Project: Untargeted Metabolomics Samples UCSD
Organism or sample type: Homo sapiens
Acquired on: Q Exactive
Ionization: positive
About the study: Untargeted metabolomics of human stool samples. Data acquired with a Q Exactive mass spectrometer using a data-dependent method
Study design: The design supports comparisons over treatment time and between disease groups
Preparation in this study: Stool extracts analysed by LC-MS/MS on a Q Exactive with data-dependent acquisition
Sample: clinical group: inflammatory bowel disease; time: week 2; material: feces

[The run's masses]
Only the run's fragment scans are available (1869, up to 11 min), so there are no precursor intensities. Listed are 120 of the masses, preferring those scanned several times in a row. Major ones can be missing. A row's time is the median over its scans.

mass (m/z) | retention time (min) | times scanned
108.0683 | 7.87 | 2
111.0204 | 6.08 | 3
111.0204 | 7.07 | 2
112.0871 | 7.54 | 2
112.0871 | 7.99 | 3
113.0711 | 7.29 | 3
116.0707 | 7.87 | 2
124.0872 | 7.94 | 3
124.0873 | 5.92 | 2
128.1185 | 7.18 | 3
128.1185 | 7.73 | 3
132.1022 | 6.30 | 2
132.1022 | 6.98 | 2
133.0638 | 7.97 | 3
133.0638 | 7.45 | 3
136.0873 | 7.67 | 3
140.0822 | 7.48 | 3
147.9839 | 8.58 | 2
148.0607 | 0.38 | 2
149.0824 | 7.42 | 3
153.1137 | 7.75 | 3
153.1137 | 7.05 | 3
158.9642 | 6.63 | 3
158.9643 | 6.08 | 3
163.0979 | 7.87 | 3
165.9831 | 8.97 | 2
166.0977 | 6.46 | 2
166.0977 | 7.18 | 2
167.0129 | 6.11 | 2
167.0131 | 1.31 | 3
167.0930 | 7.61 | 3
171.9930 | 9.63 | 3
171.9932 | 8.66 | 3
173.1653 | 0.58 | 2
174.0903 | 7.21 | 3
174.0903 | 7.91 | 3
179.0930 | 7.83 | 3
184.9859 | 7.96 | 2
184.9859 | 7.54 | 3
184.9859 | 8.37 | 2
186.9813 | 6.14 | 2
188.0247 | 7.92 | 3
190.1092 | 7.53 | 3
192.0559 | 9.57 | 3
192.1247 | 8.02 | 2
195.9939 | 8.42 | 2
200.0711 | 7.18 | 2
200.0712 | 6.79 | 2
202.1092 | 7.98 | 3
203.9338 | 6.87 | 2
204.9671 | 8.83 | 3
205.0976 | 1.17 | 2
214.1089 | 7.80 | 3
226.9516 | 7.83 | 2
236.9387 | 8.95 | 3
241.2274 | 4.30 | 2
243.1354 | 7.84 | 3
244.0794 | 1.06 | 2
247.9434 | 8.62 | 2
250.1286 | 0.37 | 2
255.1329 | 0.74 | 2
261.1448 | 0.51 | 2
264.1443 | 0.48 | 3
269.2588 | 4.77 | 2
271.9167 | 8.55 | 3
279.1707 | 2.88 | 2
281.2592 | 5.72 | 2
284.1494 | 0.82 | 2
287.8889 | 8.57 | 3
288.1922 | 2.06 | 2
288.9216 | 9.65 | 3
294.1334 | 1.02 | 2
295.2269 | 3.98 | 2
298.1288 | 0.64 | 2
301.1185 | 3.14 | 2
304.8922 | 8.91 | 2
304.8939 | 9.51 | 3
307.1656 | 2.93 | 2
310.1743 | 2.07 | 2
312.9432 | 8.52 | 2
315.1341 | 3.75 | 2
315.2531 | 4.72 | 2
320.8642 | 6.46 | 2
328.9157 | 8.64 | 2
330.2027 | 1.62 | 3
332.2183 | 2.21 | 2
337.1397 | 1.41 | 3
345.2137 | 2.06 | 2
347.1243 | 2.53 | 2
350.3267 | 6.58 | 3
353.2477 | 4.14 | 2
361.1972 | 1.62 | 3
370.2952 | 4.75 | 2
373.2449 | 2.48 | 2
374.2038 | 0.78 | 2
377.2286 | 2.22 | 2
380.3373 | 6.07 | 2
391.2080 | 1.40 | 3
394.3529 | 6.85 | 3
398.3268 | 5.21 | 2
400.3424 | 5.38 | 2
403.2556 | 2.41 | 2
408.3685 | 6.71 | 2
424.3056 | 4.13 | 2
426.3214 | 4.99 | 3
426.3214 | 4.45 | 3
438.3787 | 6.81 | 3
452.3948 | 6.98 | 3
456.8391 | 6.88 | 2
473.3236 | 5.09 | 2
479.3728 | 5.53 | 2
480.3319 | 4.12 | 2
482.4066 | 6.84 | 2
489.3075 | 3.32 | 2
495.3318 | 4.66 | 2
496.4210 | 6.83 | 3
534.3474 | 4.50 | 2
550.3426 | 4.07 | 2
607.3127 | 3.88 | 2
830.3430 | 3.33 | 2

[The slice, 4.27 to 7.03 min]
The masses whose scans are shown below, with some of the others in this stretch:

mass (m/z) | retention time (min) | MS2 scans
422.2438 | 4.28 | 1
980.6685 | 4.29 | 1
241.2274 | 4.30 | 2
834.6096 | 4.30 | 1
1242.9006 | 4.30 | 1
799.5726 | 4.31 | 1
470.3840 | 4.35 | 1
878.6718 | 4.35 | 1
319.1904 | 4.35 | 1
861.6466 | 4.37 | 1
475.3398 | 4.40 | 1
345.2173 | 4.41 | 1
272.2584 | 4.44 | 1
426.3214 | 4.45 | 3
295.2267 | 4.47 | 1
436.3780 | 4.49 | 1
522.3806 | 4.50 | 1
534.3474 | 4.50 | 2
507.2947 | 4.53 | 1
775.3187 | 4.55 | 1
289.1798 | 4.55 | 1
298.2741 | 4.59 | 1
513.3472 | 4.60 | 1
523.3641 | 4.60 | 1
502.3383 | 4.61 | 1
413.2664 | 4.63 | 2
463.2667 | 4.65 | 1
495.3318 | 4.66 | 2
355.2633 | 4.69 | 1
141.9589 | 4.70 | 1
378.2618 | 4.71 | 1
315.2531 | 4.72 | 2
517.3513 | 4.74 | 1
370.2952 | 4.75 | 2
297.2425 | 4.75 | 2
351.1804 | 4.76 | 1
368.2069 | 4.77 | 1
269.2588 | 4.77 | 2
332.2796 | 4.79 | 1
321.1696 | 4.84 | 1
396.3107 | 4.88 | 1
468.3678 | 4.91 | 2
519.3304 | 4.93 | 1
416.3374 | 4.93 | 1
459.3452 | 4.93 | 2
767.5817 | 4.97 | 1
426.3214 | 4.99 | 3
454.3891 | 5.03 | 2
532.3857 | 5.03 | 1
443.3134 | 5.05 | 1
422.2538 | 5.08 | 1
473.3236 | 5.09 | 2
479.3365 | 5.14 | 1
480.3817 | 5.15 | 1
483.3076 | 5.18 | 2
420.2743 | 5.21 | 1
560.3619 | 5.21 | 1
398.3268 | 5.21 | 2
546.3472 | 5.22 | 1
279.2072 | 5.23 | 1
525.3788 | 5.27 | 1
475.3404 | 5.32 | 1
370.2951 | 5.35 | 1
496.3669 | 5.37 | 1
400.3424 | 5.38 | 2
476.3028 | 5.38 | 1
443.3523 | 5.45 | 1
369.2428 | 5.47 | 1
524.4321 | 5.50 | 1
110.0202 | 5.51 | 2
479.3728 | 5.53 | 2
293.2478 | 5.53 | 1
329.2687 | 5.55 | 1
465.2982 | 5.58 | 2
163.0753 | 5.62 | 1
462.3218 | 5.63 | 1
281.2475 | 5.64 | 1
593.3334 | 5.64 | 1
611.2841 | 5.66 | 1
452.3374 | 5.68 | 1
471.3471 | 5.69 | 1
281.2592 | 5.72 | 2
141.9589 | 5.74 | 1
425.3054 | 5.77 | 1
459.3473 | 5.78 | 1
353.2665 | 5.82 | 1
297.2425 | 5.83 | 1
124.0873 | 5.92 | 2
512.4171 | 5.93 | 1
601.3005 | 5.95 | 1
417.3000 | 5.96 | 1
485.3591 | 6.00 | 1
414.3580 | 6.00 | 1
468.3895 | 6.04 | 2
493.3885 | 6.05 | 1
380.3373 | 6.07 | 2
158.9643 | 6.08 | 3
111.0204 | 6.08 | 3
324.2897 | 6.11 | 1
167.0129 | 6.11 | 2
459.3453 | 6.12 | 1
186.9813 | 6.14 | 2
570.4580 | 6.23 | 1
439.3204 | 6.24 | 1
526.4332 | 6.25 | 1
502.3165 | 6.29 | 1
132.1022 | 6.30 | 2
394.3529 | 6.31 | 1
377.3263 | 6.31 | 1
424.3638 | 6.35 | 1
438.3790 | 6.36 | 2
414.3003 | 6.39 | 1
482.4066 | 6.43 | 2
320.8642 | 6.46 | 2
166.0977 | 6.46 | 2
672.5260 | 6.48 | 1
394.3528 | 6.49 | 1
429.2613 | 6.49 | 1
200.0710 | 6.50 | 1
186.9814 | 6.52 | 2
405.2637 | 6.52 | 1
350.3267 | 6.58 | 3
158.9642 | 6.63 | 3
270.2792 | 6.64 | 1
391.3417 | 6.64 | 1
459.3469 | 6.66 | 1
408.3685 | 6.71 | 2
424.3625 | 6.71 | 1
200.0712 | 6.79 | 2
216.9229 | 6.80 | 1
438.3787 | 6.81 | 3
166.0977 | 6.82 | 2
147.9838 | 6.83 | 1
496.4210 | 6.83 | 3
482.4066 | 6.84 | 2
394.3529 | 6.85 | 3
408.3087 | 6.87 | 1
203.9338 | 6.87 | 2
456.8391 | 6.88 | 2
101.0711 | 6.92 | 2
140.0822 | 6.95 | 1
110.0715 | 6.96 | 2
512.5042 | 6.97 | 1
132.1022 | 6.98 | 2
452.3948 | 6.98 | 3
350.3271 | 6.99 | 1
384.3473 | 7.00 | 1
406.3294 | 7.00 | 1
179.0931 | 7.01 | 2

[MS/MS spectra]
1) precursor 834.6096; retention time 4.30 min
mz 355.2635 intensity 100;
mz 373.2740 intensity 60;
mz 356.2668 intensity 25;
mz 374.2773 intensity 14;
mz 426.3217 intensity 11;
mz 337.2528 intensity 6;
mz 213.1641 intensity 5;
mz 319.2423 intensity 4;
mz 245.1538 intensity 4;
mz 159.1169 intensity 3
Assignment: Composition C48H84NO10+; not identified further.
Fragment ions: 213.1641 = C16H21+; 245.1538 = C16H21O2+; 319.2423 = C24H31+; 337.2528 = C24H33O+; 355.2635 = C24H35O2+; 373.2740 = C24H37O3+; 426.3217 = C24H44NO5+

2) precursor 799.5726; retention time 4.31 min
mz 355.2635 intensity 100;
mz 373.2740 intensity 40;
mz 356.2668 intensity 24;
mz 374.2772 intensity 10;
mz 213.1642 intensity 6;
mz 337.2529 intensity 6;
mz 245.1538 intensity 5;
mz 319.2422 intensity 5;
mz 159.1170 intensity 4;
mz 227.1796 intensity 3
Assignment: Composition C48H79O9+; not identified further. Another ion of the same compound would help confirm this.
Fragment ions: 159.1170 = C12H15+; 213.1642 = C16H21+; 245.1538 = C16H21O2+; 319.2422 = C24H31+; 337.2529 = C24H33O+; 355.2635 = C24H35O2+; 373.2740 = C24H37O3+

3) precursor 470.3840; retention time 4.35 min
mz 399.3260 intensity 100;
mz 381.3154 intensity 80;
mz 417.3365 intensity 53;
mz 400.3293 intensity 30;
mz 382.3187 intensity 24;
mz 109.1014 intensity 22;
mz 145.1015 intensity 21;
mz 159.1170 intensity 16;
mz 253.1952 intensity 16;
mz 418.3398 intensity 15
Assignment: C27H52NO5+; most likely C27H48O5 as [M+NH4]+. No structure assigned.
Fragment ions: 109.1014 = C8H13+; 145.1015 = C11H13+; 159.1170 = C12H15+; 253.1952 = C19H25+; 381.3154 = C27H41O+; 399.3260 = C27H43O2+; 417.3365 = C27H45O3+
Structure candidates for C27H48O5 [M+NH4]+, most likely first: 5beta-Bufol, CC(CCCC(C)(O)CO)C1CCC2C3C(O)CC4CC(O)CCC4(C)C3CC(O)C12C 0.14; 5b-Cholestane-3a,7a,12a,24,25-pentol, CC(CCC(O)C(C)(C)O)C1CCC2C3C(O)CC4CC(O)CCC4(C)C3CC(O)C12C 0.08; 5b-Cholestane-3a,7a,12a,23R,25-pentol, CC(CC(O)CC(C)(C)O)C1CCC2C3C(O)CC4CC(O)CCC4(C)C3CC(O)C12C 0.05; 5beta-cholestane-3alpha,7alpha,12alpha,24,26-pentol, CC(CO)C(O)CCC(C)C1CCC2C3C(O)CC4CC(O)CCC4(C)C3CC(O)C12C 0.04; something else 0.69

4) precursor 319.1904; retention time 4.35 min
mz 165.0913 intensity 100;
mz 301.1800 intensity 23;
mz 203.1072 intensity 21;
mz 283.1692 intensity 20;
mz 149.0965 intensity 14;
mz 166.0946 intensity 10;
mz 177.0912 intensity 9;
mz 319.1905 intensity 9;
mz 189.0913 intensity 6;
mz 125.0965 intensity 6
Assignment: Composition C19H27O4+; not identified further.
Fragment ions: 125.0965 = C8H13O+; 149.0965 = C10H13O+; 165.0913 = C10H13O2+; 177.0912 = C11H13O2+; 189.0913 = C12H13O2+; 203.1072 = C13H15O2+; 283.1692 = C19H23O2+; 301.1800 = C19H25O3+; 319.1905 = C19H27O4+ precursor

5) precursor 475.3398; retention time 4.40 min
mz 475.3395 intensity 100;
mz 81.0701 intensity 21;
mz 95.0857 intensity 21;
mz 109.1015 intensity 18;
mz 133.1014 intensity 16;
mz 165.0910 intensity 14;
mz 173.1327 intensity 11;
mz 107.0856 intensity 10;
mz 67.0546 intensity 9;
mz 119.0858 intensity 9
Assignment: Appears at about the same time as scan 3, and the two masses fit one molecule, C27H48O5, as [M+NH4]+ there and [M+Na]+ here. Going by this scan only: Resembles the [M+H]+ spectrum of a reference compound (CC(C(O)C=CC(C)(C)O)C1CCC2(C)C3C(=O)C=C4C(CCC(O)C4(C)C)C3(C)CCC12C, m/z 473.3625); the precursor differs by +O -CH2. Ion C29H47O5+, neutral C29H46O5. The link is tentative.
Fragment ions: 67.0546 = C5H7+; 81.0701 = C6H9+; 95.0857 = C7H11+; 107.0856 = C8H11+; 109.1015 = C8H13+; 119.0858 = C9H11+; 133.1014 = C10H13+; 173.1327 = C13H17+; 475.3395 = C29H47O5+ precursor

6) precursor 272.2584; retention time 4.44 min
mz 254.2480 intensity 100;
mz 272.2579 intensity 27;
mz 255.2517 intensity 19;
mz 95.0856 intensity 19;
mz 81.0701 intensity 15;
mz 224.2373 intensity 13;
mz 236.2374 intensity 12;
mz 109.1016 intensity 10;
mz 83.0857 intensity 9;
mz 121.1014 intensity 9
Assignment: Level 3: related to SPB 17:1;O2, with -CH2 (-14.0157 Da). So [M+H]+ of C16H33NO2. The scaffold is a hypothesis.
Fragment ions: 81.0701 = C6H9+; 83.0857 = C6H11+; 95.0856 = C7H11+; 109.1016 = C8H13+; 121.1014 = C9H13+; 224.2373 = C15H30N+; 236.2374 = C16H30N+; 254.2480 = C16H32NO+; 272.2579 = C16H34NO2+ precursor

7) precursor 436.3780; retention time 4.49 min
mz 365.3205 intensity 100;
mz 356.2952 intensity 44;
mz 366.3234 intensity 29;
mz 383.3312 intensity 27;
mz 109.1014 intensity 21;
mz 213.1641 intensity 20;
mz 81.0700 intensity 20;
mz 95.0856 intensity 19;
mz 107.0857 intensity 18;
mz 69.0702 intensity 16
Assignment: Composition C27H50NO3+; not identified further.
Fragment ions: 69.0702 = C5H9+; 81.0700 = C6H9+; 95.0856 = C7H11+; 107.0857 = C8H11+; 109.1014 = C8H13+; 213.1641 = C16H21+; 356.2952 = C24H38NO+; 365.3205 = C27H41+; 383.3312 = C27H43O+

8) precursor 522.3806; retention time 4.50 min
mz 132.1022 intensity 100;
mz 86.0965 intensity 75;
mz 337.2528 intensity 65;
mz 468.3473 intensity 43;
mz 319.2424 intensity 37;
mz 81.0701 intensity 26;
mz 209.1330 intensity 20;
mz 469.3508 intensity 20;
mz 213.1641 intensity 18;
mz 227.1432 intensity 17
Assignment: Likely Leucocholic acid, CC(C)CC(NC(=O)CCC(C)C1CCC2C3C(O)CC4CC(O)CCC4(C)C3CC(O)C12C)C(=O)O or a close isomer (C30H51NO6, [M+H]+).
Fragment ions: 81.0701 = C6H9+; 86.0965 = C5H12N+; 132.1022 = C6H14NO2+; 209.1330 = C16H17+; 213.1641 = C16H21+; 227.1432 = C16H19O+; 468.3473 = C30H46NO3+

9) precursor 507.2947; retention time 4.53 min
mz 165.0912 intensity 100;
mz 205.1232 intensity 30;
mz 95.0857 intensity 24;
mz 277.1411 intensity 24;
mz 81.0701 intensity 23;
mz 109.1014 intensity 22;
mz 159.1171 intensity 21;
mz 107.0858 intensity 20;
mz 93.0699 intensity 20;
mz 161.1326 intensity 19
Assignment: Tentative composition C26H44NaO8+. Another ion of the same compound would help confirm this.
Fragment ions: 81.0701 = C6H9+; 93.0699 = C7H9+; 95.0857 = C7H11+; 107.0858 = C8H11+; 109.1014 = C8H13+; 159.1171 = C12H15+; 161.1326 = C12H17+; 165.0912 = C10H13O2+; 205.1232 = C13H17O2+; 277.1411 = C14H22NaO4+

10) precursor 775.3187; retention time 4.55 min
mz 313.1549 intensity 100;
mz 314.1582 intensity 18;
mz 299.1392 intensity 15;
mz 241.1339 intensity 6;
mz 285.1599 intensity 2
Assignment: Composition C40H47N4O12+; not identified further.
Fragment ions: 241.1339 = C15H17N2O+; 299.1392 = C17H19N2O3+; 313.1549 = C18H21N2O3+

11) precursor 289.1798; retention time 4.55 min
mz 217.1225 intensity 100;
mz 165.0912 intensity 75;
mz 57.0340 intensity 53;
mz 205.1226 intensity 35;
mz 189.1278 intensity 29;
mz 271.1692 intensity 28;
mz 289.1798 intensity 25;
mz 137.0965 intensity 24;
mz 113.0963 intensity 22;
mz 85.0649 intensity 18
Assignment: Composition C18H25O3+; not identified further.
Fragment ions: 57.0340 = C3H5O+; 85.0649 = C5H9O+; 113.0963 = C7H13O+; 137.0965 = C9H13O+; 165.0912 = C10H13O2+; 189.1278 = C13H17O+; 205.1226 = C13H17O2+; 217.1225 = C14H17O2+; 271.1692 = C18H23O2+; 289.1798 = C18H25O3+ precursor

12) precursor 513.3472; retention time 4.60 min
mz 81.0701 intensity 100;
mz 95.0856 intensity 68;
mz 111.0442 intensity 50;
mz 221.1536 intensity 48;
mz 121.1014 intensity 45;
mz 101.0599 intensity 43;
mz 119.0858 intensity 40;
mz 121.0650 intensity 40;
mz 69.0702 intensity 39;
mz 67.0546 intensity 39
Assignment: Small ions: 121.1014 C9H13+, 121.0650 C8H9O+, 119.0858 C9H11+, 111.0442 C6H7O2+, 101.0599 C5H9O2+, 95.0856 C7H11+, 81.0701 C6H9+, 69.0702 C5H9+, 67.0546 C5H7+. Formula candidates: C34H45N2O2+ 0.19; C25H55O6P2+ 0.11.

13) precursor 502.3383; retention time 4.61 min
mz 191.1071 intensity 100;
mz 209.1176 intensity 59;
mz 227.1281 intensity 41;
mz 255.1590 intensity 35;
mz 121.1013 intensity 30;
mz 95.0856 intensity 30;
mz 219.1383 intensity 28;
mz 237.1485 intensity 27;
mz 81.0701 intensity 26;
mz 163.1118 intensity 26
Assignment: C26H48NO8+; most likely C26H44O8 as [M+NH4]+. No structure assigned.
Fragment ions: 81.0701 = C6H9+; 95.0856 = C7H11+; 121.1013 = C9H13+; 163.1118 = C11H15O+; 191.1071 = C12H15O2+; 209.1176 = C12H17O3+; 219.1383 = C14H19O2+; 227.1281 = C12H19O4+; 237.1485 = C14H21O3+; 255.1590 = C14H23O4+
Structure candidates for C26H44O8 [M+NH4]+, most likely first: Pseudomonic acid C, CC(=CC(=O)OCCCCCCCCC(=O)O)CC1OCC(CC=CC(C)C(C)O)C(O)C1O 0.20; CC(=CC(=O)CCCCCCCCC(=O)O)CC1OCC(CC2OC2C(C)C(C)O)C(O)C1O 0.09; something else 0.71

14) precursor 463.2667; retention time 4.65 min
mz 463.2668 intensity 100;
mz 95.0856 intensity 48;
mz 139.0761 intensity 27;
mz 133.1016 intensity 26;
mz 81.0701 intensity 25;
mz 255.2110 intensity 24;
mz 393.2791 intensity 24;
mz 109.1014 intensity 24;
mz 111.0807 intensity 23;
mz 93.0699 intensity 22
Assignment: Small ions: 139.0761 C8H11O2+, 133.1016 C10H13+, 111.0807 C7H11O+, 109.1014 C8H13+, 95.0856 C7H11+, 93.0699 C7H9+, 81.0701 C6H9+.

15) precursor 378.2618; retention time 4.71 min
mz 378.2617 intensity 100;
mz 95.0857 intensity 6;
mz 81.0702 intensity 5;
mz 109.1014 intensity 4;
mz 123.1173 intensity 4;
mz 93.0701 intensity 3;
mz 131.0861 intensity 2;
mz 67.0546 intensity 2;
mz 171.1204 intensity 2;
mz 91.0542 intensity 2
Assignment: C20H37NNaO4+; most likely C20H37NO4 as [M+Na]+. No structure assigned. Another ion of the same compound would help confirm this.
Fragment ions: 67.0546 = C5H7+; 81.0702 = C6H9+; 91.0542 = C7H7+; 93.0701 = C7H9+; 95.0857 = C7H11+; 109.1014 = C8H13+; 123.1173 = C9H15+; 131.0861 = C10H11+; 378.2617 = C20H37NNaO4+ precursor

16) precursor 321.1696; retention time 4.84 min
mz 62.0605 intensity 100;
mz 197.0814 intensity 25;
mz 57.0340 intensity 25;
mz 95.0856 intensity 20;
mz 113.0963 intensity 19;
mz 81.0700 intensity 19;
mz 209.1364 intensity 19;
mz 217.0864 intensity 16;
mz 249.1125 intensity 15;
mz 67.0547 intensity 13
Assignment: Tentative composition C18H25O5+.
Fragment ions: 57.0340 = C3H5O+; 67.0547 = C5H7+; 81.0700 = C6H9+; 95.0856 = C7H11+; 113.0963 = C7H13O+; 197.0814 = C10H13O4+; 217.0864 = C13H13O3+; 249.1125 = C14H17O4+

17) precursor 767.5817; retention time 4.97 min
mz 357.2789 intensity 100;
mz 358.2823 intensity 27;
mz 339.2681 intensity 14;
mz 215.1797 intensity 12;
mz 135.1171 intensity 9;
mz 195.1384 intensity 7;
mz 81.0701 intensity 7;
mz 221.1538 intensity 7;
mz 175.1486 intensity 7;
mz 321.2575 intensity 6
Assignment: Tentatively CC(CCC(=O)OC1CCC2(C)C(CCC3C2CC(O)C2(C)C(C(C)CCC(=O)O)CCC32)C1)C1CCC2C3CCC4CC(O)CCC4(C)C3CC(O)C12C or a related isomer (C48H78O7, [M+H]+).
Fragment ions: 81.0701 = C6H9+; 135.1171 = C10H15+; 175.1486 = C13H19+; 195.1384 = C12H19O2+; 215.1797 = C16H23+; 221.1538 = C14H21O2+; 321.2575 = C24H33+; 339.2681 = C24H35O+; 357.2789 = C24H37O2+

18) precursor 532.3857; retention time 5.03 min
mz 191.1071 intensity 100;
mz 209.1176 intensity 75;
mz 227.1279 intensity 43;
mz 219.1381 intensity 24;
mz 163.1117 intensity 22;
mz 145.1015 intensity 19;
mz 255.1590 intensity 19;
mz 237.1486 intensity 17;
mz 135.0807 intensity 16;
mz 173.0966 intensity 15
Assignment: Small ions: 145.1015 C11H13+, 135.0807 C9H11O+. Formula candidates: C28H54NO8+ 0.47.

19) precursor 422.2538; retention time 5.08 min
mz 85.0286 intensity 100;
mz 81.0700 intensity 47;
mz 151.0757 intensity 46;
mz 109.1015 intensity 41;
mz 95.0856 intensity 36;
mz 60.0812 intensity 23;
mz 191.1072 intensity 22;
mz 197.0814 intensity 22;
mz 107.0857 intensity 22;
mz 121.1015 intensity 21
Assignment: Tentative composition C23H36NO6+.
Fragment ions: 81.0700 = C6H9+; 85.0286 = C4H5O2+; 95.0856 = C7H11+; 107.0857 = C8H11+; 109.1015 = C8H13+; 121.1015 = C9H13+; 151.0757 = C9H11O2+; 191.1072 = C12H15O2+; 197.0814 = C10H13O4+

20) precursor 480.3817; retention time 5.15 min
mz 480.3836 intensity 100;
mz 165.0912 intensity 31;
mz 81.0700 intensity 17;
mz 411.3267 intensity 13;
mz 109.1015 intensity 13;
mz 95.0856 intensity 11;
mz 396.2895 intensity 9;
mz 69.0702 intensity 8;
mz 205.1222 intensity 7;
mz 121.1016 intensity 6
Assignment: Small ions: 121.1016 C9H13+, 109.1015 C8H13+, 95.0856 C7H11+, 81.0700 C6H9+, 69.0702 C5H9+. Formula candidates: C25H55NO5P+ 0.12.

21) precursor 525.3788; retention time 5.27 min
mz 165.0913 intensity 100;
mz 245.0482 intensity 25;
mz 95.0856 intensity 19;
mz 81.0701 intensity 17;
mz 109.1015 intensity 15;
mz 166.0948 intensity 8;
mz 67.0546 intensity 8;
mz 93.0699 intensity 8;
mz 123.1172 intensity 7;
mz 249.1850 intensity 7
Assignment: Tentative composition C30H53O7+. Another ion of the same compound would help confirm this.
Fragment ions: 67.0546 = C5H7+; 81.0701 = C6H9+; 93.0699 = C7H9+; 95.0856 = C7H11+; 109.1015 = C8H13+; 123.1172 = C9H15+; 165.0913 = C10H13O2+; 249.1850 = C16H25O2+

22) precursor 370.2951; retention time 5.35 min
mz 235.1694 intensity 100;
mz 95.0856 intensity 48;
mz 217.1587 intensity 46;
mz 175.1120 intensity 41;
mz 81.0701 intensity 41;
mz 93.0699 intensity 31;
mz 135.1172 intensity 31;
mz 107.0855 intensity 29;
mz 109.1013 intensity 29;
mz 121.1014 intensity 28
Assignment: C21H40NO4+; most likely C21H36O4 as [M+NH4]+. No structure assigned.
Fragment ions: 81.0701 = C6H9+; 93.0699 = C7H9+; 95.0856 = C7H11+; 107.0855 = C8H11+; 109.1013 = C8H13+; 121.1014 = C9H13+; 135.1172 = C10H15+; 175.1120 = C12H15O+

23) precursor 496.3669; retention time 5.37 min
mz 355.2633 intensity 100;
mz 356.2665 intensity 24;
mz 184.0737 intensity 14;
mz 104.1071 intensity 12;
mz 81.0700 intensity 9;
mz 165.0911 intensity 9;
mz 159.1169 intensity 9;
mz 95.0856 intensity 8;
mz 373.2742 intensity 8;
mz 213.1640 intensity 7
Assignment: Small ions: 159.1169 C12H15+, 104.1071 C5H14NO+, 95.0856 C7H11+, 81.0700 C6H9+.

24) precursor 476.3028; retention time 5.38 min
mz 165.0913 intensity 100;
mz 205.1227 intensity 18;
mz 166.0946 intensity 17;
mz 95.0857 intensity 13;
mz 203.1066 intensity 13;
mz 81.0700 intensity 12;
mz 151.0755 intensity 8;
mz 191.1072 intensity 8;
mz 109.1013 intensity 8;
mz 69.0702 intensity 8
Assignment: Small ions: 109.1013 C8H13+, 95.0857 C7H11+, 81.0700 C6H9+, 69.0702 C5H9+. Formula candidates: C27H42NO6+ 0.10.

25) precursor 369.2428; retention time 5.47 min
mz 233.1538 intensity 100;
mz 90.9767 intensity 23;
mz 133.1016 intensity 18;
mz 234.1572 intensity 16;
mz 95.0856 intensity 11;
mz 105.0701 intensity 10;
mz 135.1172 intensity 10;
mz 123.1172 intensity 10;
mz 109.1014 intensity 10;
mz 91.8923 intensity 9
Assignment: Tentative composition C24H33O3+.
Fragment ions: 95.0856 = C7H11+; 105.0701 = C8H9+; 109.1014 = C8H13+; 123.1172 = C9H15+; 133.1016 = C10H13+; 135.1172 = C10H15+; 233.1538 = C15H21O2+

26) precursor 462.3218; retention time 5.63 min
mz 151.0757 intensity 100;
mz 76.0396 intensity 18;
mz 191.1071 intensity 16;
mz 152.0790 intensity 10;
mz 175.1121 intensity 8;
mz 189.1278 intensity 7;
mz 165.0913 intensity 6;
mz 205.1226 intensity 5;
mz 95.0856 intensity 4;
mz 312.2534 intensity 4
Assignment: Composition C27H44NO5+; not identified further.
Fragment ions: 76.0396 = C2H6NO2+; 95.0856 = C7H11+; 151.0757 = C9H11O2+; 165.0913 = C10H13O2+; 175.1121 = C12H15O+; 189.1278 = C13H17O+; 191.1071 = C12H15O2+; 205.1226 = C13H17O2+; 312.2534 = C18H34NO3+

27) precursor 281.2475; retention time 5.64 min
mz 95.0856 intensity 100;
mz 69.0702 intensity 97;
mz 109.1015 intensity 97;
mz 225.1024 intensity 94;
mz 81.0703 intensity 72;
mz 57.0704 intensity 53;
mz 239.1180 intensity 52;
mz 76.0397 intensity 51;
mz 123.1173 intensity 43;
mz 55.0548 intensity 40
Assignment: Composition C18H33O2+; not identified further.
Fragment ions: 55.0548 = C4H7+; 57.0704 = C4H9+; 69.0702 = C5H9+; 81.0703 = C6H9+; 95.0856 = C7H11+; 109.1015 = C8H13+; 123.1173 = C9H15+

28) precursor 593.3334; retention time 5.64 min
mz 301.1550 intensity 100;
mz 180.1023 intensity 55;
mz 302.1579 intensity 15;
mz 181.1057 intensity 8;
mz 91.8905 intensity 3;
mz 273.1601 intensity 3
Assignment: Composition C33H45N4O6+; not identified further.
Fragment ions: 180.1023 = C10H14NO2+; 301.1550 = C17H21N2O3+

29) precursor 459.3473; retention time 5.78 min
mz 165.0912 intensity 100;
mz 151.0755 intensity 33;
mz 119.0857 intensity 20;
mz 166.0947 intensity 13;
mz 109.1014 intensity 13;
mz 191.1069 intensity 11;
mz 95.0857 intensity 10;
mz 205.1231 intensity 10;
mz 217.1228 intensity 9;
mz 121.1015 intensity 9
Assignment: Composition C29H47O4+; not identified further.
Fragment ions: 95.0857 = C7H11+; 109.1014 = C8H13+; 119.0857 = C9H11+; 121.1015 = C9H13+; 151.0755 = C9H11O2+; 165.0912 = C10H13O2+; 191.1069 = C12H15O2+; 205.1231 = C13H17O2+; 217.1228 = C14H17O2+

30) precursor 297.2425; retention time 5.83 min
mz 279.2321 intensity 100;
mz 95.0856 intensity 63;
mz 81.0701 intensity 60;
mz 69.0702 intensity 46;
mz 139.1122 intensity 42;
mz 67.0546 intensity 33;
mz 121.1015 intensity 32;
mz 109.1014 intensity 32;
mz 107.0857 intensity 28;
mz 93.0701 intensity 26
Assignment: Composition C18H33O3+; not identified further.
Fragment ions: 67.0546 = C5H7+; 69.0702 = C5H9+; 81.0701 = C6H9+; 93.0701 = C7H9+; 95.0856 = C7H11+; 107.0857 = C8H11+; 109.1014 = C8H13+; 121.1015 = C9H13+; 139.1122 = C9H15O+; 279.2321 = C18H31O2+

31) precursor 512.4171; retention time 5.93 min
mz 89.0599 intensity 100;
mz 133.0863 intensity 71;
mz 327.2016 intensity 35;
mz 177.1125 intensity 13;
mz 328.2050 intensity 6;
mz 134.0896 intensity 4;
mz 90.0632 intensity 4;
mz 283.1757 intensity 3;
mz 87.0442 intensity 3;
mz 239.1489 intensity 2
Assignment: C26H58NO8+; most likely C26H54O8 as [M+NH4]+. No structure assigned.
Fragment ions: 89.0599 = C4H9O2+; 133.0863 = C6H13O3+; 177.1125 = C8H17O4+; 327.2016 = C14H31O8+

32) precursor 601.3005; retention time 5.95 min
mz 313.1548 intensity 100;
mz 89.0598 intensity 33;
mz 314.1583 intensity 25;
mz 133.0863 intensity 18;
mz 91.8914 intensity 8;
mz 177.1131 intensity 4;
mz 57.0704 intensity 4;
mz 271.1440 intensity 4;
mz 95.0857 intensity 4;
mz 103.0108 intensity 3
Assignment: Small ions: 133.0863 C6H13O3+, 89.0598 C4H9O2+. Possible markers: 133.0863 (polyethylene glycol unit), 89.0598 (polyethylene glycol unit).

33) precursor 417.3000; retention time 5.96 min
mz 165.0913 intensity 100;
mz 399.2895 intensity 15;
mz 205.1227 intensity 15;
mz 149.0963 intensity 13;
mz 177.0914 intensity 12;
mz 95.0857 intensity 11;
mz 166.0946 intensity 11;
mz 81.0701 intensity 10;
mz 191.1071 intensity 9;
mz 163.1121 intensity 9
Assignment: Composition C26H41O4+; not identified further.
Fragment ions: 81.0701 = C6H9+; 95.0857 = C7H11+; 149.0963 = C10H13O+; 163.1121 = C11H15O+; 165.0913 = C10H13O2+; 177.0914 = C11H13O2+; 191.1071 = C12H15O2+; 205.1227 = C13H17O2+; 399.2895 = C26H39O3+

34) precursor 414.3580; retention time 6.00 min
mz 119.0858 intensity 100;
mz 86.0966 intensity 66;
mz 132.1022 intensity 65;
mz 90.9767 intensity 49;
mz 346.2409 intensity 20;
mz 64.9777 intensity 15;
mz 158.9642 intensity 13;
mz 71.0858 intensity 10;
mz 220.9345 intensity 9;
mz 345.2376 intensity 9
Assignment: Composition C24H48NO4+; not identified further. Likely class: Carboxylic acids and derivatives.
Fragment ions: 71.0858 = C5H11+; 86.0966 = C5H12N+; 119.0858 = C9H11+; 132.1022 = C6H14NO2+

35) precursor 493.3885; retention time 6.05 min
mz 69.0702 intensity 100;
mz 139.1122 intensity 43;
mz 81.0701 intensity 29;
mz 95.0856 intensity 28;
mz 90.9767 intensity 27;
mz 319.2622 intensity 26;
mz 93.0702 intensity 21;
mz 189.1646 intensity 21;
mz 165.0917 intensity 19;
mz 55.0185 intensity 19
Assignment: Formula candidates: C30H53O5+ 0.77. If C30H53O5+: peaks explained: 189.1646 C14H21+, 165.0917 C10H13O2+, 139.1122 C9H15O+, 95.0856 C7H11+, 93.0702 C7H9+, 81.0701 C6H9+, 69.0702 C5H9+, 55.0185 C3H3O+. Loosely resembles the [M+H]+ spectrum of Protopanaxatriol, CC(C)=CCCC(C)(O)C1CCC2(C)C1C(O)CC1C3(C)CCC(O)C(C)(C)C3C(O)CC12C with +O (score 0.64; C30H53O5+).

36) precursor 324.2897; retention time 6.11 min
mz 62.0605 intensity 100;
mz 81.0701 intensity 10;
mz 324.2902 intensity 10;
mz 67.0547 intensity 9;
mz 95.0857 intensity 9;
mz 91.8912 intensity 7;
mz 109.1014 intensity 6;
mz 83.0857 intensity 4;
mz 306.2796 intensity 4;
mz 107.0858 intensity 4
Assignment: [M+H]+ of NAE 18:2, C20H37NO2.
Fragment ions: 62.0605 = C2H8NO+; 67.0547 = C5H7+; 81.0701 = C6H9+; 83.0857 = C6H11+; 95.0857 = C7H11+; 109.1014 = C8H13+; 306.2796 = C20H36NO+; 324.2902 = C20H38NO2+ precursor

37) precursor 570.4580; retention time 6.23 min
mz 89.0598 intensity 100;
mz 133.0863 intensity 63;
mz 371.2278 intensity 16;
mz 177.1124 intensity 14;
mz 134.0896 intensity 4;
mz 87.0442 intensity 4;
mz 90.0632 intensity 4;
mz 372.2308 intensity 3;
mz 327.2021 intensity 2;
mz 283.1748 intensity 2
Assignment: C29H64NO9+; most likely C29H60O9 as [M+NH4]+. No structure assigned.
Fragment ions: 89.0598 = C4H9O2+; 133.0863 = C6H13O3+; 177.1124 = C8H17O4+; 371.2278 = C16H35O9+
Structure candidates for C29H60O9 [M+NH4]+, most likely first: CCCCCCCCCCCC(C)OCCOCCOCCOCCOCCOCCOCCOCCO 0.26; CCCCCCCCCCCCCOCCOCCOCCOCCOCCOCCOCCOCCO 0.14; CCCCCCCCCCC(CC)OCCOCCOCCOCCOCCOCCOCCOCCO (in silico) 0.04; CCCCCCC(CCCCCC)OCCOCCOCCOCCOCCOCCOCCOCCO (in silico) 0.03; something else 0.53

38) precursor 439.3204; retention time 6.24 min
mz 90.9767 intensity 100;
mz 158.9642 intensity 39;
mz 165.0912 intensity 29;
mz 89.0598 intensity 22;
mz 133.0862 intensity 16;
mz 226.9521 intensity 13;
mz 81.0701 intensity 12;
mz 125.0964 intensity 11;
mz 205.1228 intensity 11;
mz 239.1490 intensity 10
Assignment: Small ions: 133.0862 C6H13O3+, 125.0964 C8H13O+, 89.0598 C4H9O2+, 81.0701 C6H9+. Possible markers: 133.0862 (polyethylene glycol unit), 89.0598 (polyethylene glycol unit).

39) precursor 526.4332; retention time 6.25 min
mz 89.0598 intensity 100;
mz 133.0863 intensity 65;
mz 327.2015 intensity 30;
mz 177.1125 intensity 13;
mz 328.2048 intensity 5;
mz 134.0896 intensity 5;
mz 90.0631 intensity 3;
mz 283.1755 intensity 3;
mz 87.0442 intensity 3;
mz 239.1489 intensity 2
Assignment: C27H60NO8+; most likely C27H56O8 as [M+NH4]+. No structure assigned. Likely class: Organooxygen compounds.
Fragment ions: 327.2015 = C14H31O8+
Structure candidates for C27H56O8 [M+NH4]+, most likely first: CCCCCCCCCCCCCOCCOCCOCCOCCOCCOCCOCCO 0.19; CCCCCCCCCCCC(C)OCCOCCOCCOCCOCCOCCOCCO (in silico) 0.10; something else 0.71

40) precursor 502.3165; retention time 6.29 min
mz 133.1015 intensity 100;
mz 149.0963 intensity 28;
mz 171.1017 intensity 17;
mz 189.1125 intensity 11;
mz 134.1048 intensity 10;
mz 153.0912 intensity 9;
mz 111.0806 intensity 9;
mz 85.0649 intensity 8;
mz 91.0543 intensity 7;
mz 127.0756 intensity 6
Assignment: C29H40O6, [M+NH4]+: CCCc1ccc(C2OC(C(O)CO)C3OC(c4ccc(CCC)cc4)OC(CCC)C3O2)cc1 or an isomer (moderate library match).
Fragment ions: 85.0649 = C5H9O+; 91.0543 = C7H7+; 133.1015 = C10H13+; 149.0963 = C10H13O+; 153.0912 = C9H13O2+; 171.1017 = C9H15O3+; 189.1125 = C9H17O4+

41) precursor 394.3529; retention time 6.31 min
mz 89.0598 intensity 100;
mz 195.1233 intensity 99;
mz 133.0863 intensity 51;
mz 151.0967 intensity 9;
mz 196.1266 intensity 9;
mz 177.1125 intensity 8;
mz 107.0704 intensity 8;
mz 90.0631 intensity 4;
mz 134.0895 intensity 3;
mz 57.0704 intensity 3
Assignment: C21H48NO5+; most likely C21H44O5 as [M+NH4]+. No structure assigned.
Fragment ions: 107.0704 = C4H11O3+; 151.0967 = C6H15O4+; 195.1233 = C8H19O5+
Structure candidates for C21H44O5 [M+NH4]+, most likely first: 2-[2-[2-(2-tridecoxyethoxy)ethoxy]ethoxy]ethanol, CCCCCCCCCCCCCOCCOCCOCCOCCO 0.13; 2-[2-[2-(2-tridecan-7-yloxyethoxy)ethoxy]ethoxy]ethanol, CCCCCCC(CCCCCC)OCCOCCOCCOCCO 0.06; CCCCCCCCCCCC(C)OCCOCCOCCOCCO (in silico) 0.04; something else 0.77

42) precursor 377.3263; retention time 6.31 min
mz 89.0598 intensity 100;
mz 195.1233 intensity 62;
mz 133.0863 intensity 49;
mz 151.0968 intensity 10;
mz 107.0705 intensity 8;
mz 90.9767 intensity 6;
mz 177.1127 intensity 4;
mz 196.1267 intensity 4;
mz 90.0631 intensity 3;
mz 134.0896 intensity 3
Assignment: Elutes with scan 41, and the two masses fit one molecule, C21H44O5, as [M+NH4]+ there and [M+H]+ here. The ion is then C21H45O5+.
Fragment ions: 107.0705 = C4H11O3+; 151.0968 = C6H15O4+; 195.1233 = C8H19O5+
Structure candidates for C21H44O5 [M+H]+, most likely first: 2-[2-[2-(2-tridecoxyethoxy)ethoxy]ethoxy]ethanol, CCCCCCCCCCCCCOCCOCCOCCOCCO 0.46; 2-[2-[2-[2-(11-methyldodecoxy)ethoxy]ethoxy]ethoxy]ethanol, CC(C)CCCCCCCCCCOCCOCCOCCOCCO 0.03; something else 0.51

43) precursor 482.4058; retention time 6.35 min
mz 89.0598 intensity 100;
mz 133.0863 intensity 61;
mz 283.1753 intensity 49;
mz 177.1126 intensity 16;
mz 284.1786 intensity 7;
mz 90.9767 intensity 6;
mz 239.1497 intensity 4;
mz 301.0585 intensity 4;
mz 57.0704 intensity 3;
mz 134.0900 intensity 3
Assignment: C25H56NO7+; most likely C25H52O7 as [M+NH4]+. No structure assigned.
Fragment ions: 283.1753 = C12H27O7+
Structure candidates for C25H52O7 [M+NH4]+, most likely first: CCCCCCCCCCCCCOCCOCCOCCOCCOCCOCCO 0.28; CCCCCCCCCCCC(C)OCCOCCOCCOCCOCCOCCO (in silico) 0.06; something else 0.66

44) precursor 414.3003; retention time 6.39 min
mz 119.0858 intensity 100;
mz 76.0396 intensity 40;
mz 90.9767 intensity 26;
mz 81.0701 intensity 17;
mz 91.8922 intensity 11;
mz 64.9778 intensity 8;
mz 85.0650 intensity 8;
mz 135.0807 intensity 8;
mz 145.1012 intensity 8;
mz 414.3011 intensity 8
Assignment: Composition C26H40NO3+; not identified further.
Fragment ions: 76.0396 = C2H6NO2+; 81.0701 = C6H9+; 85.0650 = C5H9O+; 119.0858 = C9H11+; 135.0807 = C9H11O+; 145.1012 = C11H13+; 414.3011 = C26H40NO3+ precursor
Structure candidates for C26H41NO4 [M+H-H2O]+, most likely first: CC(CCC(=O)NCC(=O)O)C1CCC2C3CC=C4CC(O)CCC4(C)C3CCC12C 0.15; something else 0.85

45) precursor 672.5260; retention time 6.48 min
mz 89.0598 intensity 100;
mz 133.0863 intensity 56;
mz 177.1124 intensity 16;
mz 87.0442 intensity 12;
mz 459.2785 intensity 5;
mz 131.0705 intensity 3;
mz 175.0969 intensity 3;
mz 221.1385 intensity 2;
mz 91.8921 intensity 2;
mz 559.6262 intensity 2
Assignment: C34H74NO11+; most likely C34H70O11 as [M+NH4]+. No structure assigned. Likely class: Organooxygen compounds.
Fragment ions: 87.0442 = C4H7O2+; 89.0598 = C4H9O2+; 133.0863 = C6H13O3+; 177.1124 = C8H17O4+
Structure candidates for C34H70O11 [M+NH4]+, most likely first: CCCCCCCCCCCCCCOCCOCCOCCOCCOCCOCCOCCOCCOCCOCCO 0.28; CCCCCCCCCCCCC(C)OCCOCCOCCOCCOCCOCCOCCOCCOCCOCCO (in silico) 0.05; something else 0.67

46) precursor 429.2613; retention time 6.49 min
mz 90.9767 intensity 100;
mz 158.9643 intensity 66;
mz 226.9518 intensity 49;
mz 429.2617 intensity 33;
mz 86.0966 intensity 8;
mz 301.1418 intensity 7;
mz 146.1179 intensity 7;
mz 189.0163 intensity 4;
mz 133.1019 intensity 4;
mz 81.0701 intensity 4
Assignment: C24H38NaO5+; most likely C24H38O5 as [M+Na]+. No structure assigned. Much of the strong signal is not assigned to this ion.

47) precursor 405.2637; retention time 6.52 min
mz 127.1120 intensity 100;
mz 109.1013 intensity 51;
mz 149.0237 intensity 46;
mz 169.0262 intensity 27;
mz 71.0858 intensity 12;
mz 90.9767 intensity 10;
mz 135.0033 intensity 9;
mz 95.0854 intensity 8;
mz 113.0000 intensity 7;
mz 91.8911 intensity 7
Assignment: C24H37O5+; most likely C24H36O5 as [M+H]+. No structure assigned. Another ion of the same compound would help confirm this.
Fragment ions: 71.0858 = C5H11+; 95.0854 = C7H11+; 109.1013 = C8H13+; 127.1120 = C8H15O+; 149.0237 = C8H5O3+

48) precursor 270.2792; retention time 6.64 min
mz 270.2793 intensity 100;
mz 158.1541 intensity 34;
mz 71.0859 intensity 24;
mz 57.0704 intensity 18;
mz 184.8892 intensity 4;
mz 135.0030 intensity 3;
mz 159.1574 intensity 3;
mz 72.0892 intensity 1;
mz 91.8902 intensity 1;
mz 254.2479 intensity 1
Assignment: C17H36NO+; most likely C17H35NO as [M+H]+. No structure assigned.
Fragment ions: 57.0704 = C4H9+; 71.0859 = C5H11+; 158.1541 = C9H20NO+; 270.2793 = C17H36NO+ precursor
Structure candidates for C17H35NO [M+H]+, most likely first: N,N-bis(2-ethylhexyl)formamide, CCCCC(CC)CN(C=O)CC(CC)CCCC 0.28; N,N-dioctylformamide, CCCCCCCCN(C=O)CCCCCCCC 0.06; N-octylnonanamide, CCCCCCCCNC(=O)CCCCCCCC 0.04; something else 0.62

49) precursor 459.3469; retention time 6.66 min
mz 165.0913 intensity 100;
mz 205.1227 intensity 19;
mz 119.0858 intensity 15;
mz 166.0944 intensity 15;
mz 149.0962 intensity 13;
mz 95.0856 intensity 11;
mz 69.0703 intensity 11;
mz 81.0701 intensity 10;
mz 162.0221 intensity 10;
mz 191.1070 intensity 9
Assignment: Composition C29H47O4+; not identified further. Likely class: Prenol lipids.
Fragment ions: 69.0703 = C5H9+; 81.0701 = C6H9+; 95.0856 = C7H11+; 119.0858 = C9H11+; 149.0962 = C10H13O+; 165.0913 = C10H13O2+; 191.1070 = C12H15O2+; 205.1227 = C13H17O2+

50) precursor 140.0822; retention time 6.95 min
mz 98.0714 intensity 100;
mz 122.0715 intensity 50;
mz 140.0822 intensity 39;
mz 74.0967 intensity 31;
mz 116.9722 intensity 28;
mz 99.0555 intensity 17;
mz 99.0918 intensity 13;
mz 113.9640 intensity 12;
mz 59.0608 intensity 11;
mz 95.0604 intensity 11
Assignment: C6H10N3O+; most likely C6H9N3O as [M+H]+. No structure assigned.
Fragment ions: 59.0608 = C2H7N2+; 95.0604 = C5H7N2+; 98.0714 = C4H8N3+; 99.0555 = C4H7N2O+; 122.0715 = C6H8N3+; 140.0822 = C6H10N3O+ precursor

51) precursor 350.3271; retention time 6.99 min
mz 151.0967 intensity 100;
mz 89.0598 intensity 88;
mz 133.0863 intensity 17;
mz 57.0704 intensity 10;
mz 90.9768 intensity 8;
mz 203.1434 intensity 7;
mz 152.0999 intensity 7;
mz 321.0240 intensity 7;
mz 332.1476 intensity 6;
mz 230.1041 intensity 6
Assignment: C19H44NO4+; most likely C19H40O4 as [M+NH4]+. No structure assigned.
Fragment ions: 57.0704 = C4H9+; 151.0967 = C6H15O4+
Structure candidates for C19H40O4 [M+NH4]+, most likely first: 2-[2-(2-tridecoxyethoxy)ethoxy]ethanol, CCCCCCCCCCCCCOCCOCCOCCO 0.50; 2-[2-(2-tridecan-2-yloxyethoxy)ethoxy]ethanol, CCCCCCCCCCCC(C)OCCOCCOCCO 0.09; something else 0.41

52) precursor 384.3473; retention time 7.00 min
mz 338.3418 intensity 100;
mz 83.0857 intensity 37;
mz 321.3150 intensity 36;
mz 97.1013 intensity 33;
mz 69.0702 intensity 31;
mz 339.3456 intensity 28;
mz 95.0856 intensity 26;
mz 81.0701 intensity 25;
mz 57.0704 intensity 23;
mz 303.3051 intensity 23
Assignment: C23H46NO3+; most likely C23H45NO3 as [M+H]+. No structure assigned.
Fragment ions: 57.0704 = C4H9+; 69.0702 = C5H9+; 81.0701 = C6H9+; 83.0857 = C6H11+; 95.0856 = C7H11+; 97.1013 = C7H13+; 303.3051 = C22H39+; 321.3150 = C22H41O+; 338.3418 = C22H44NO+
Structure candidates for C23H45NO3 [M+H]+, most likely first: 23-amino-23-oxotricosanoic acid, NC(=O)CCCCCCCCCCCCCCCCCCCCCC(=O)O 0.14; something else 0.86

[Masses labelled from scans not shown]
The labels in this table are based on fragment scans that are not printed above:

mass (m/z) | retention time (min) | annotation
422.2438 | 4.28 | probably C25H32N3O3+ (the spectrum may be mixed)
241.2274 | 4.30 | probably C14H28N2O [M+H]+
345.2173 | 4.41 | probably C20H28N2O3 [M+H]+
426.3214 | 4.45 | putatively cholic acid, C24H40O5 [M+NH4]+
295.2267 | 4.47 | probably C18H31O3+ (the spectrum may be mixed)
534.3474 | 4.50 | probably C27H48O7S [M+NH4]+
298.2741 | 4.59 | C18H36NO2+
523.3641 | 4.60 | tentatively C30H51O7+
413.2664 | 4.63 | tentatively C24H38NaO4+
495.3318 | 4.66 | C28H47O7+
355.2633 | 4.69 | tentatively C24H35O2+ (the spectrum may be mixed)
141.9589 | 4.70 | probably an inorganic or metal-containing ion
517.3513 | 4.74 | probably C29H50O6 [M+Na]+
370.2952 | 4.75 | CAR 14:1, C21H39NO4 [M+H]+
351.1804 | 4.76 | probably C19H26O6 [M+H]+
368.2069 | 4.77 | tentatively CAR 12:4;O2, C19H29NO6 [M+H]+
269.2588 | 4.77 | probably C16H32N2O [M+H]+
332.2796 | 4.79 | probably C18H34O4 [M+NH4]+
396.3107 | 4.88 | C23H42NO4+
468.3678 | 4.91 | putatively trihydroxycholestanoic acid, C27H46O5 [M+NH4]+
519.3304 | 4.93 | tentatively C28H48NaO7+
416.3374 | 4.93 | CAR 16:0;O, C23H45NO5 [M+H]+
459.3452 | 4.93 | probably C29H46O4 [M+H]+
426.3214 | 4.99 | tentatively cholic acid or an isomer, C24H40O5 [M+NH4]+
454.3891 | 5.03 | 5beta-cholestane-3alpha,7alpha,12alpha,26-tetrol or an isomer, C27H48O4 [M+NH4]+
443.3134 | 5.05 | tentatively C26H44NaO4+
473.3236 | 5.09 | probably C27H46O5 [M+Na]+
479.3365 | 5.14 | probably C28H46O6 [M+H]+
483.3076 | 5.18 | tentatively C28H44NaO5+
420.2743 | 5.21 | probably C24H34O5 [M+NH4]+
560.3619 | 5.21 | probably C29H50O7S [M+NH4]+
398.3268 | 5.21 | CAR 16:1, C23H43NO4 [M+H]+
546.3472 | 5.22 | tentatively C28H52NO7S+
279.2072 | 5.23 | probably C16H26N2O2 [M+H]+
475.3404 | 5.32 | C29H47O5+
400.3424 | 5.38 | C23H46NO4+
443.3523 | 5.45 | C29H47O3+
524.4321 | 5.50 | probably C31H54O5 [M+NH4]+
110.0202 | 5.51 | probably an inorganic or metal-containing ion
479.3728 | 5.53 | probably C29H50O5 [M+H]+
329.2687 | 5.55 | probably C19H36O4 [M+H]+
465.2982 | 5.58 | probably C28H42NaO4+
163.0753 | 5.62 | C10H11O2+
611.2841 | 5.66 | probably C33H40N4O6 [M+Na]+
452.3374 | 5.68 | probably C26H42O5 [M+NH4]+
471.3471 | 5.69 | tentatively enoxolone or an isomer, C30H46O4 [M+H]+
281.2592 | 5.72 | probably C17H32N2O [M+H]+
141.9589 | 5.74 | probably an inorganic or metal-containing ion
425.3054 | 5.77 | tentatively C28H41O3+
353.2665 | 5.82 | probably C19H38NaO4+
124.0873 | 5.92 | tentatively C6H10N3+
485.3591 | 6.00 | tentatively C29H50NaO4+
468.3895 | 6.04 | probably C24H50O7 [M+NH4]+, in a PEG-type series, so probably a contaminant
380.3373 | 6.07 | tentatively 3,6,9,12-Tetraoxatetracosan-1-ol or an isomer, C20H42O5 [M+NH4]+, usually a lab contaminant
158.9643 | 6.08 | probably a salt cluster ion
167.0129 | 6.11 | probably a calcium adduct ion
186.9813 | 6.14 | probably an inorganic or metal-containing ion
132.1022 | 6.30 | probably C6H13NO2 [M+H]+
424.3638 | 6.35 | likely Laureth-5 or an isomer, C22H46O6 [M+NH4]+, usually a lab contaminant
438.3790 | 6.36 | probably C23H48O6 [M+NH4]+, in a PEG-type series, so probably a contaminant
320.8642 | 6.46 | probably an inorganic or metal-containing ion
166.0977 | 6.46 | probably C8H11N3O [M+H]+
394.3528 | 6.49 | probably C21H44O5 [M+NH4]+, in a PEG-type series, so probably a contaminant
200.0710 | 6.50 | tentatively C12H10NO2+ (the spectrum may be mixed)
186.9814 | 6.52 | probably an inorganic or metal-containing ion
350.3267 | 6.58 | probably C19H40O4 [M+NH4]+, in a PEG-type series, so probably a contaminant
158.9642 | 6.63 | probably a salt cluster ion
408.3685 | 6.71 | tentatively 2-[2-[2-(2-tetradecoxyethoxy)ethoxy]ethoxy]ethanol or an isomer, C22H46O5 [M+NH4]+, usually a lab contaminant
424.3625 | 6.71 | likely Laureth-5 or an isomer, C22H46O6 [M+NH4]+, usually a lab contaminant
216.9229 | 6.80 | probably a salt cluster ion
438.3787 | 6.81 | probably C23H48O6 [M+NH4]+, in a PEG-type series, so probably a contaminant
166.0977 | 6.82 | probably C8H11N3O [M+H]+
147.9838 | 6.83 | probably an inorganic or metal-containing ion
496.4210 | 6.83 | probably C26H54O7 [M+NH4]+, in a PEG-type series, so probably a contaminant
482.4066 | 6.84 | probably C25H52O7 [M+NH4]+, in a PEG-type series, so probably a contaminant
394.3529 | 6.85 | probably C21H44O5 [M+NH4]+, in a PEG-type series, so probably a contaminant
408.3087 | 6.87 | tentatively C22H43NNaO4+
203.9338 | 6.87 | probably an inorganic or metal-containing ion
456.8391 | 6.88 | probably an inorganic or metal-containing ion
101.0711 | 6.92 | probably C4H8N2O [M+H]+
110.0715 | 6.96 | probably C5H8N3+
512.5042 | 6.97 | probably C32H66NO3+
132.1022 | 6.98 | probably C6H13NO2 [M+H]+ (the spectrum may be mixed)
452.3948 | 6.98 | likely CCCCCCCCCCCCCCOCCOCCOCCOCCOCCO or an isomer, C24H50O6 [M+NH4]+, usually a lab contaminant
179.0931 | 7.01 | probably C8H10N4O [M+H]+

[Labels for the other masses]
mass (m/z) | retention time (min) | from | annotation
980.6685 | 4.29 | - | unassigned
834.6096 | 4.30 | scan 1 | C48H84NO10+
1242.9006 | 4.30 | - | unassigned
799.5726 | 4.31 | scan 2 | probably C48H79O9+
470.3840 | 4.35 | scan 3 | probably C27H48O5 [M+NH4]+
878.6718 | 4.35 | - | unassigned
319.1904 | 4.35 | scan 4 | C19H27O4+
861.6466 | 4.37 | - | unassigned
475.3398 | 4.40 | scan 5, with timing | probably C29H46O5 [M+H]+, though it may just be [M+Na]+ of the molecule that gives 470.3840 (C27H48O5)
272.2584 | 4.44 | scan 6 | probably C16H33NO2 [M+H]+
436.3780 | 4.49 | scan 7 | C27H50NO3+
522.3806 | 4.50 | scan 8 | likely Leucocholic acid or an isomer, C30H51NO6 [M+H]+
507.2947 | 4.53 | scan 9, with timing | probably [M+Na]+ of the molecule that gives 502.3383 (C26H44O8)
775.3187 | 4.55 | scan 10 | C40H47N4O12+
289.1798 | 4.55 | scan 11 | C18H25O3+
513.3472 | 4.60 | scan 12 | unassigned
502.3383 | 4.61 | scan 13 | probably C26H44O8 [M+NH4]+
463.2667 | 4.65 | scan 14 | unassigned
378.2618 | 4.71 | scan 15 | probably C20H37NO4 [M+Na]+
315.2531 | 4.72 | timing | probably [M+H]+ of the molecule that gives 332.2796 (C18H34O4)
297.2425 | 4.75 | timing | probably [M+H-H2O]+ of the molecule that gives 332.2796 (C18H34O4)
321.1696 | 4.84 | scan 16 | tentatively C18H25O5+
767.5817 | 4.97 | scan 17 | tentatively CC(CCC(=O)OC1CCC2(C)C(CCC3C2CC(O)C2(C)C(C(C)CCC(=O)O)CCC32)C1)C1CCC2C3CCC4CC(O)CCC4(C)C3CC(O)C12C or an isomer, C48H78O7 [M+H]+
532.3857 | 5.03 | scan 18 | unassigned
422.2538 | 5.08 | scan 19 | tentatively C23H36NO6+
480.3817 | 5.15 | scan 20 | unassigned
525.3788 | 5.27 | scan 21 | tentatively C30H53O7+
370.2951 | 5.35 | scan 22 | probably C21H36O4 [M+NH4]+
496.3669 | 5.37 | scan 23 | unassigned
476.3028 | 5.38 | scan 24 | unassigned
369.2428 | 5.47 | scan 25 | tentatively C24H33O3+
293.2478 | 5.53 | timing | probably [M+H-2H2O]+ of the molecule that gives 329.2687 (C19H36O4)
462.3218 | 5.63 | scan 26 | C27H44NO5+
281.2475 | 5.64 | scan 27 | C18H33O2+
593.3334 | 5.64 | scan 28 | C33H45N4O6+
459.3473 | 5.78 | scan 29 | C29H47O4+
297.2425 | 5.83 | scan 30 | C18H33O3+
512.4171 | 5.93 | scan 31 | probably C26H54O8 [M+NH4]+, in a PEG-type series, so probably a contaminant
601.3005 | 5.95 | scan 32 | unassigned
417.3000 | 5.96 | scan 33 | C26H41O4+
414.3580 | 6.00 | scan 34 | C24H48NO4+
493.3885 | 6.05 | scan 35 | unassigned
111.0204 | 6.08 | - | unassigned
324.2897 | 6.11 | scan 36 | NAE 18:2, C20H37NO2 [M+H]+
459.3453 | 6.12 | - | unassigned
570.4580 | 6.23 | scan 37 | probably C29H60O9 [M+NH4]+, in a PEG-type series, so probably a contaminant
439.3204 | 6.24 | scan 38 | unassigned
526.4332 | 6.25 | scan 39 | probably C27H56O8 [M+NH4]+, in a PEG-type series, so probably a contaminant
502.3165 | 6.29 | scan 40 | tentatively CCCc1ccc(C2OC(C(O)CO)C3OC(c4ccc(CCC)cc4)OC(CCC)C3O2)cc1 or an isomer, C29H40O6 [M+NH4]+
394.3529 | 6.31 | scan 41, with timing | probably [M+NH4]+ of the molecule that gives 377.3263 (C21H44O5)
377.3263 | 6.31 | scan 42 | probably C21H44O5 [M+H]+
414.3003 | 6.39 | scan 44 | C26H40NO3+
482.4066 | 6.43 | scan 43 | probably C25H52O7 [M+NH4]+, in a PEG-type series, so probably a contaminant
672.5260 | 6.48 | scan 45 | probably C34H70O11 [M+NH4]+, in a PEG-type series, so probably a contaminant
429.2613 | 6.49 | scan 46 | probably C24H38O5 [M+Na]+ (the spectrum may be mixed)
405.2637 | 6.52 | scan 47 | probably C24H36O5 [M+H]+
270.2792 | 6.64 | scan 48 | probably C17H35NO [M+H]+
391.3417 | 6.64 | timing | probably [M+H]+ of the molecule that gives 408.3685 (C22H46O5), usually a lab contaminant
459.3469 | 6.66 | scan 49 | C29H47O4+
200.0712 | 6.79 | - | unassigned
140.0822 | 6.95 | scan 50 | probably C6H9N3O [M+H]+
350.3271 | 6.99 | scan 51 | probably C19H40O4 [M+NH4]+, in a PEG-type series, so probably a contaminant
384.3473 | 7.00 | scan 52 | probably C23H45NO3 [M+H]+
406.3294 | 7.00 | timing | probably [M+Na]+ of the molecule that gives 384.3473 (C23H45NO3)

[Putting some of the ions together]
- At 4.61 min, 2 masses probably come from one molecule, C26H44O8: 502.3383 [M+NH4]+ and 507.2947 [M+Na]+.
- At 4.79 min, 3 masses probably come from one molecule, C18H34O4: 332.2796 [M+NH4]+, 315.2531 [M+H]+ and 297.2425 [M+H-H2O]+.
- At 5.55 min, 2 masses probably come from one molecule, C19H36O4: 329.2687 [M+H]+ and 293.2478 [M+H-2H2O]+.
- At 6.31 min, 2 masses probably come from one molecule, C21H44O5: 377.3263 [M+H]+ and 394.3529 [M+NH4]+.
- At 6.71 min, 2 masses probably come from one molecule, tentatively 2-[2-[2-(2-tetradecoxyethoxy)ethoxy]ethoxy]ethanol or an isomer (C22H46O5), usually a lab contaminant: 408.3685 [M+NH4]+ and 391.3417 [M+H]+.
- At 7.00 min, 2 masses probably come from one molecule, C23H45NO3: 384.3473 [M+H]+ and 406.3294 [M+Na]+.